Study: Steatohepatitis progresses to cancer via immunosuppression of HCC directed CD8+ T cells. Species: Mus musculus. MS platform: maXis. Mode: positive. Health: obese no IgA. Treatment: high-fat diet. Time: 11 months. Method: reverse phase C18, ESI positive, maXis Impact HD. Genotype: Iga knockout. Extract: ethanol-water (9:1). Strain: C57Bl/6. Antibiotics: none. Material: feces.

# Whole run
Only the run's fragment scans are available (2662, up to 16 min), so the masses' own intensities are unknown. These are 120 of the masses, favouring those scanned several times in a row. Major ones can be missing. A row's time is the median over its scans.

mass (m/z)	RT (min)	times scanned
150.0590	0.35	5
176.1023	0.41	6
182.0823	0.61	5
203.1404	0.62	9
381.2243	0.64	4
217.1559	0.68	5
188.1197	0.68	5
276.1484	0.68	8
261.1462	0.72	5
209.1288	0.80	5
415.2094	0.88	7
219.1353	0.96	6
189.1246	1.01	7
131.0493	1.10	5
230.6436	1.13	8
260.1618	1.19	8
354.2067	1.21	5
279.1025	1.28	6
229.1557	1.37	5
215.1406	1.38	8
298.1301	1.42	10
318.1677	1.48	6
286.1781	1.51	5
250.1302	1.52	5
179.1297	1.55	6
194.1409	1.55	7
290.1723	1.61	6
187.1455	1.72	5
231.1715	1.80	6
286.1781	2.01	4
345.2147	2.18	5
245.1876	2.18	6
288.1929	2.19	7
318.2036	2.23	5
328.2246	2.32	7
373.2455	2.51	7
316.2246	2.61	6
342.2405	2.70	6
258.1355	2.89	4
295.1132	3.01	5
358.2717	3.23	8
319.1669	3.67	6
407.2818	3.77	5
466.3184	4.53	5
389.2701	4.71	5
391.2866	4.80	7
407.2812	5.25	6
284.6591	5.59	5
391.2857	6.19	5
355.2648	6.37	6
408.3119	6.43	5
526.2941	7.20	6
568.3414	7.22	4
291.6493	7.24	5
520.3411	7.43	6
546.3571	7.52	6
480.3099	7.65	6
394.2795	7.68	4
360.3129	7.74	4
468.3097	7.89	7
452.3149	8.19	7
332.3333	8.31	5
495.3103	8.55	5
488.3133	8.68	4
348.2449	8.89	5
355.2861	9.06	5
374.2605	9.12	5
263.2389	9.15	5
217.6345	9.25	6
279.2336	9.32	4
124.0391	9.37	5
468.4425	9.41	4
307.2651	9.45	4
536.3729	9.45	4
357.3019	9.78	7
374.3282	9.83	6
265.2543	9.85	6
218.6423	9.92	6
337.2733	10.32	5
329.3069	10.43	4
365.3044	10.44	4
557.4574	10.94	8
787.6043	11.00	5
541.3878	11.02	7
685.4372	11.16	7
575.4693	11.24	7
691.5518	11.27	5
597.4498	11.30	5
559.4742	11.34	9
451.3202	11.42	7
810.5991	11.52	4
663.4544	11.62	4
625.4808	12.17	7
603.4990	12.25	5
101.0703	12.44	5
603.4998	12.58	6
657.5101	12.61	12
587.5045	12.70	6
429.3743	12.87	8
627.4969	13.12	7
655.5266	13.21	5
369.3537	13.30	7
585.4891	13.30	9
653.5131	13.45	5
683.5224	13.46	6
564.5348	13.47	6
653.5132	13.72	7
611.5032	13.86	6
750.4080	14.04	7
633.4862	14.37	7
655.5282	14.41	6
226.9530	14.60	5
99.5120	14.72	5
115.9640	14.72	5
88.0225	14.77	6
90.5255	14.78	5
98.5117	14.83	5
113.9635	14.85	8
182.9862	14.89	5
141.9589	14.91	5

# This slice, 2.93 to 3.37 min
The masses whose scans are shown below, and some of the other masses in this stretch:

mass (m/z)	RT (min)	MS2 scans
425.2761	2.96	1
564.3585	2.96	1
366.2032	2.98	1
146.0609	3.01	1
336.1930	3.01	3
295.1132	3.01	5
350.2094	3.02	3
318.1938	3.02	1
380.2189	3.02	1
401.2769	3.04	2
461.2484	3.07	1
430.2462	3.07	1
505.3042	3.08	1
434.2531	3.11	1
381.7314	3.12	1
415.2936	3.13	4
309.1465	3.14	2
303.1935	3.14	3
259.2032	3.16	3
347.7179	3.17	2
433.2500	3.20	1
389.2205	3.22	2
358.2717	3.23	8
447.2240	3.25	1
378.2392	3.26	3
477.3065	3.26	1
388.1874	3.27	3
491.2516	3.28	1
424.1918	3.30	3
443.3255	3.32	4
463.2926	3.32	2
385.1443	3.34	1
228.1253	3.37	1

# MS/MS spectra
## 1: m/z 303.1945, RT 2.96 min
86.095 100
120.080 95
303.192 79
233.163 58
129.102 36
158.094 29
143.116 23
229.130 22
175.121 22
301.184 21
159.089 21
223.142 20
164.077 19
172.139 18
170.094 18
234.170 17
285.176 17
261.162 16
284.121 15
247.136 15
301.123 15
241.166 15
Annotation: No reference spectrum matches. No confident formula.

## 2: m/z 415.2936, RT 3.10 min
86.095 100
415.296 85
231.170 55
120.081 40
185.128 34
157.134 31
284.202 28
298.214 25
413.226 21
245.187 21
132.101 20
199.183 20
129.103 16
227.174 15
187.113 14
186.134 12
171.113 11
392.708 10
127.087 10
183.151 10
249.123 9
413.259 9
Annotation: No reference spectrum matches. No confident formula. By mass alone: 129.103 C6H13N2O+, 120.081 C8H10N+.

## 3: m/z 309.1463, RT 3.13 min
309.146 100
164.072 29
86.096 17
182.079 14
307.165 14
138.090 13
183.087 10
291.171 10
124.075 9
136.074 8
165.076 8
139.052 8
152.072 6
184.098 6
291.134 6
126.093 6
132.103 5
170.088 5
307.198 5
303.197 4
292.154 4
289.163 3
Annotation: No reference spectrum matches. No confident formula. Precursor loses H2O to 291.134. By mass alone: 132.103 C6H14NO2+, 86.096 C5H12N+.

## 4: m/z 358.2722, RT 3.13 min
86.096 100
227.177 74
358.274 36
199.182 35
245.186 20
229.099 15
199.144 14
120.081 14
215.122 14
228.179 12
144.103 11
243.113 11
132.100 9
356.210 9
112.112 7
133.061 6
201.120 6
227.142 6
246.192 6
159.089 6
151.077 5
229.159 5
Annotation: The ion is C18H36N3O4+. This scan alone may not settle the call. Estimated probability 0.91.
Chance of each structure for C18H35N3O4 [M+H]+: Leu-leu-leu, CC(C)CC(N)C(=O)NC(CC(C)C)C(=O)NC(CC(C)C)C(=O)O 0.12; Ile-Ile-Ile, CCC(C)C(N)C(=O)NC(C(=O)NC(C(=O)O)C(C)CC)C(C)CC 0.09; Leu-Ile-Ile, CCC(C)C(NC(=O)C(NC(=O)C(N)CC(C)C)C(C)CC)C(=O)O 0.05; Leu-Ile-Leu, CCC(C)C(NC(=O)C(N)CC(C)C)C(=O)NC(CC(C)C)C(=O)O 0.04; Ile-Ile-Leu, CCC(C)C(N)C(=O)NC(C(=O)NC(CC(C)C)C(=O)O)C(C)CC 0.04; none of these 0.66

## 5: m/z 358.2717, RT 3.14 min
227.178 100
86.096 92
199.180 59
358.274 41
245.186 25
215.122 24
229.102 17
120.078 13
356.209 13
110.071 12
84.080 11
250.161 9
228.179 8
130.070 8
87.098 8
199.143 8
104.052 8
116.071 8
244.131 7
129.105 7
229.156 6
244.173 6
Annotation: Likely formula C18H35N3O4 ([M+H]+, ion C18H36N3O4+). This scan alone may not settle the call. Estimated probability 0.92.
Chance of each structure for C18H35N3O4 [M+H]+: Leu-leu-leu, CC(C)CC(N)C(=O)NC(CC(C)C)C(=O)NC(CC(C)C)C(=O)O 0.06; Ile-Ile-Ile, CCC(C)C(N)C(=O)NC(C(=O)NC(C(=O)O)C(C)CC)C(C)CC 0.04; none of these 0.90

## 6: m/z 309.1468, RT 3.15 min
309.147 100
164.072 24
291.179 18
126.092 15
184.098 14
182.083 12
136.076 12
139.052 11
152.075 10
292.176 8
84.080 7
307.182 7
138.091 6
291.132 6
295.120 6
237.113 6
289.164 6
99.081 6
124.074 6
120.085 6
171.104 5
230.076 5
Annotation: Tentative composition C15H21N2O5+. The call may need more than this one scan.

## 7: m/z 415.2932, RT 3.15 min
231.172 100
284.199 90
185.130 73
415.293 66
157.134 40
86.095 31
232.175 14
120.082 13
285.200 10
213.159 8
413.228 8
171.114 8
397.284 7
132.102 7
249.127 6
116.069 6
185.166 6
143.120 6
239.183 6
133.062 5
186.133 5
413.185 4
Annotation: Likely formula C20H38N4O5 ([M+H]+, ion C20H39N4O5+). Estimated probability 0.98.

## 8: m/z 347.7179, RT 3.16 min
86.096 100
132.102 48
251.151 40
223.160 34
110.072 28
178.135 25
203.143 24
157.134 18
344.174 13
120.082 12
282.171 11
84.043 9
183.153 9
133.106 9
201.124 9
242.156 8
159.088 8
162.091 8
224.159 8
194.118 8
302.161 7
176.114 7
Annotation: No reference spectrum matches. No confident formula. By mass alone: 120.082 C8H10N+, 86.096 C5H12N+.

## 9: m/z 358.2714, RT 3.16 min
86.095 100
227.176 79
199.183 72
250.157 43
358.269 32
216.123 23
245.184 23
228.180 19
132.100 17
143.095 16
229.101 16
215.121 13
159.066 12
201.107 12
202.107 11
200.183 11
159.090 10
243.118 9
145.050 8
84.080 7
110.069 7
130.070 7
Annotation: The ion is C18H36N3O4+. This scan alone may not settle the call.

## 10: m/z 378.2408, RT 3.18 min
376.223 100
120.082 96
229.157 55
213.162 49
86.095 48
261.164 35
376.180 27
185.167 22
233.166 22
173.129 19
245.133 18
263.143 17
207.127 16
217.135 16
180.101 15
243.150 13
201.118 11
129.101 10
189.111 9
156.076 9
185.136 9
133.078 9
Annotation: Assigned ions: 233.166 C14H21N2O+, 120.082 C8H10N+. Likely formula C20H31N3O4 ([M+H]+, ion C20H32N3O4+).

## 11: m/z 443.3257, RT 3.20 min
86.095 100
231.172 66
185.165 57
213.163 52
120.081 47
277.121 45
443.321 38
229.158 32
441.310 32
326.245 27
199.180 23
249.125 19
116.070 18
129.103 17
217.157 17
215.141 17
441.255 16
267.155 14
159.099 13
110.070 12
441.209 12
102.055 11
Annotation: Fragments: 326.245 C17H32N3O3+, 231.172 C11H23N2O3+, 229.158 C16H21O+, 213.163 C16H21+, 185.165 C10H21N2O+, 120.081 C8H10N+. Likely formula C22H42N4O5 ([M+H]+, ion C22H43N4O5+). Estimated probability 0.94.

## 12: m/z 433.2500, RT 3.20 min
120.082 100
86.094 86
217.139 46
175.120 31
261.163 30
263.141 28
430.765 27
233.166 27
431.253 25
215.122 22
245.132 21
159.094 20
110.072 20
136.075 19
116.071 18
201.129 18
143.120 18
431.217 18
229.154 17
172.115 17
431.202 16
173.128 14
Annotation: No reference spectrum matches. No confident formula. By mass alone: 120.082 C8H10N+, 116.071 C5H10NO2+.

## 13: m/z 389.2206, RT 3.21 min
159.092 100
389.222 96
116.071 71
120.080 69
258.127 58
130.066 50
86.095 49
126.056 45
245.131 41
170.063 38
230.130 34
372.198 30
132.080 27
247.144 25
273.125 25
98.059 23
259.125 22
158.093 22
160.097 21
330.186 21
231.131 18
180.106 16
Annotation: Likely formula C20H28N4O4 ([M+H]+, ion C20H29N4O4+). This scan alone may not settle the call. Estimated probability 0.76.
Chance of each structure for C20H28N4O4 [M+H]+: CCC(C)C(NC(=O)C(C)NC(=O)C(N)Cc1c[nH]c2ccccc12)C(=O)O 0.10; CC(C)CC(NC(=O)C(C)NC(=O)C(N)Cc1c[nH]c2ccccc12)C(=O)O 0.04; none of these 0.86

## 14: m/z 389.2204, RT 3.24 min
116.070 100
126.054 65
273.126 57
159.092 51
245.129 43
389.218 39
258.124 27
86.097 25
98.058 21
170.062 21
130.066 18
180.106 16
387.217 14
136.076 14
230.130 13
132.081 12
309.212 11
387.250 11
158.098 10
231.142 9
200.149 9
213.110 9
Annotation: Likely formula C20H28N4O4 ([M+H]+, ion C20H29N4O4+). This scan alone may not settle the call. Estimated probability 0.76.
Chance of each structure for C20H28N4O4 [M+H]+: CCC(C)C(NC(=O)C(C)NC(=O)C(N)Cc1c[nH]c2ccccc12)C(=O)O 0.10; CC(C)CC(NC(=O)C(C)NC(=O)C(N)Cc1c[nH]c2ccccc12)C(=O)O 0.04; none of these 0.86

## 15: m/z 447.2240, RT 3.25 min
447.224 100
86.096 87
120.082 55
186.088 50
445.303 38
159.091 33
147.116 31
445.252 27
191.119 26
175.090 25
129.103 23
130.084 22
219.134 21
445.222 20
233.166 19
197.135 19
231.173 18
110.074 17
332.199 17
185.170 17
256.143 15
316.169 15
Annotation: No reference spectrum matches. No confident formula. By mass alone: 129.103 C6H13N2O+, 120.082 C8H10N+, 86.096 C5H12N+.

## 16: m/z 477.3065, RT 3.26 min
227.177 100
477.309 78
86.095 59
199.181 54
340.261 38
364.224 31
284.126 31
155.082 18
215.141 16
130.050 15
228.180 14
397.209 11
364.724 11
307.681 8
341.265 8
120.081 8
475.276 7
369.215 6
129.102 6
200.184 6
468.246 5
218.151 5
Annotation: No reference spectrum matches. No confident formula. By mass alone: 130.050 C5H8NO3+, 120.081 C8H10N+.

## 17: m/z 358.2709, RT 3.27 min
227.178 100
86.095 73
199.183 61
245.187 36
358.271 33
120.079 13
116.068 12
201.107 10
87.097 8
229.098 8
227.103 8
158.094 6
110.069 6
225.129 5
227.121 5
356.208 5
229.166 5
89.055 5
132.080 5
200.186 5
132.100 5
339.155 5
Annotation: The ion is C18H36N3O4+. This scan alone may not settle the call.

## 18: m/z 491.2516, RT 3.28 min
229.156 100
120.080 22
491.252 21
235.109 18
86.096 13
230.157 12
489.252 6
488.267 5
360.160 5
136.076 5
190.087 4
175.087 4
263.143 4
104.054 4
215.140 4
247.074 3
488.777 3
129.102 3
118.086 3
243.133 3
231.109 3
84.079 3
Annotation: Fragments: 235.109 C12H15N2O3+, 229.156 C11H21N2O3+, 120.080 C8H10N+. Likely formula C24H34N4O7 ([M+H]+, ion C24H35N4O7+). Estimated probability 0.87.
Chance of each structure for C24H34N4O7 [M+H]+: CCC(C)C(NC(=O)C1CCCN1C(=O)C(Cc1ccccc1)NC(=O)C(N)CC(=O)O)C(=O)O (in silico) 0.12; CC(C)CC(NC(=O)C1CCCN1C(=O)C(Cc1ccccc1)NC(=O)C(N)CC(=O)O)C(=O)O (in silico) 0.03; none of these 0.85

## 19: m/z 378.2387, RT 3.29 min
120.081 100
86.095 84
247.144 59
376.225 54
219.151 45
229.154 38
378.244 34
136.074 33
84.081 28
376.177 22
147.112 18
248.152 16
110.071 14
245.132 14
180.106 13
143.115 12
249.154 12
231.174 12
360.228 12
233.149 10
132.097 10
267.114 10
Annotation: [M+H]+ of C20H31N3O4; a weak lead is Phe-Val-Ile, CCC(C)C(NC(=O)C(NC(=O)C(N)Cc1ccccc1)C(C)C)C(=O)O or something close to it. This scan alone may not settle the call. Estimated probability 0.50.
Chance of each structure for C20H31N3O4 [M+H]+: Phe-Val-Ile, CCC(C)C(NC(=O)C(NC(=O)C(N)Cc1ccccc1)C(C)C)C(=O)O 0.22; Phe-Val-Leu, CC(C)CC(NC(=O)C(NC(=O)C(N)Cc1ccccc1)C(C)C)C(=O)O 0.04; Phe-Ile-Val, CCC(C)C(NC(=O)C(N)Cc1ccccc1)C(=O)NC(C(=O)O)C(C)C 0.04; none of these 0.70

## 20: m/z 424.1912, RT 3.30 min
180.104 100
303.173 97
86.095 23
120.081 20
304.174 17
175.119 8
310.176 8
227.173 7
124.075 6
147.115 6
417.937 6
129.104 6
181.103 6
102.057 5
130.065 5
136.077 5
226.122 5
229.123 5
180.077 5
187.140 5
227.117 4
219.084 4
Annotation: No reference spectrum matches. No confident formula. By mass alone: 136.077 C8H10NO+, 130.065 C9H8N+, 120.081 C8H10N+.

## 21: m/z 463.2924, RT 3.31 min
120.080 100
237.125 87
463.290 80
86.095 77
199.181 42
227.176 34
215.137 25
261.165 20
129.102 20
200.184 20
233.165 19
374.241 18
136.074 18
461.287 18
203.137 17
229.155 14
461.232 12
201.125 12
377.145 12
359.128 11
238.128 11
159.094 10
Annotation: Fragments: 237.125 C12H17N2O3+, 233.165 C14H21N2O+, 227.176 C12H23N2O2+, 199.181 C11H23N2O+, 129.102 C6H13N2O+, 120.080 C8H10N+. Likely formula C24H38N4O5 ([M+H]+, ion C24H39N4O5+). Estimated probability 0.96.

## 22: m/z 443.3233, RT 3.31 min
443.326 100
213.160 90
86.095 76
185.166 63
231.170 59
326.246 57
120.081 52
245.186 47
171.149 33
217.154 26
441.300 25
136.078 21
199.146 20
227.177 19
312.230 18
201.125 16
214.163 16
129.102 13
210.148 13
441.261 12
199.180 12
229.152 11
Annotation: Likely formula C22H42N4O5 ([M+H]+, ion C22H43N4O5+). Estimated probability 0.93.

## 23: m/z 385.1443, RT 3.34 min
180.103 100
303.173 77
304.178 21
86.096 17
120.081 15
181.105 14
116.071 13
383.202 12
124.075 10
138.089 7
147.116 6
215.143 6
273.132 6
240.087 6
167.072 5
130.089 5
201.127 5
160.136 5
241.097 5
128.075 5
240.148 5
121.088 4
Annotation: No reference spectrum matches. No confident formula. By mass alone: 120.081 C8H10N+, 116.071 C5H10NO2+, 86.096 C5H12N+.

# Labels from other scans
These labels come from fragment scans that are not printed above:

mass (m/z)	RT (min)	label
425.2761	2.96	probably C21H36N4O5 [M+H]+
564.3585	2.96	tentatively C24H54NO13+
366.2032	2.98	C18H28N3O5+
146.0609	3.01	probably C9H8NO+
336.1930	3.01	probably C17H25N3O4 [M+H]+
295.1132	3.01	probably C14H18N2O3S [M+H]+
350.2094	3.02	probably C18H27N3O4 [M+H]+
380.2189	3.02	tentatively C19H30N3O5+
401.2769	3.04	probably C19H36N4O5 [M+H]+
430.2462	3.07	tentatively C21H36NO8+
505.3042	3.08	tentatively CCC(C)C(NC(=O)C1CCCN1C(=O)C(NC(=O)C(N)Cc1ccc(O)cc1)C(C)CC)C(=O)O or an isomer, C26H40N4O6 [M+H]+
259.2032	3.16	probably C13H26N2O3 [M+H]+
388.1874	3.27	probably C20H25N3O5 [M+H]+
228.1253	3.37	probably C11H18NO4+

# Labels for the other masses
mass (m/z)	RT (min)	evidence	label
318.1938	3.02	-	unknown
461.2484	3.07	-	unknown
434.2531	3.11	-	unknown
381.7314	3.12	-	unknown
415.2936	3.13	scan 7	probably C20H38N4O5 [M+H]+
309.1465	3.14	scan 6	tentatively C15H21N2O5+
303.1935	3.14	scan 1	unknown
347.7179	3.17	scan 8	unknown
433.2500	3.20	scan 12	unknown
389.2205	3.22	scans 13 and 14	probably C20H28N4O4 [M+H]+
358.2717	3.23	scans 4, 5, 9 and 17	probably C18H35N3O4 [M+H]+
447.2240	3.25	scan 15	unknown
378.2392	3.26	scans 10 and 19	tentatively Phe-Val-Ile or an isomer, C20H31N3O4 [M+H]+
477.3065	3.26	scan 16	unknown
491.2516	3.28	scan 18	probably C24H34N4O7 [M+H]+
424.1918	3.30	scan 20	unknown
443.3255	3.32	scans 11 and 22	probably C22H42N4O5 [M+H]+
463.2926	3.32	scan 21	probably C24H38N4O5 [M+H]+
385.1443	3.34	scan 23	unknown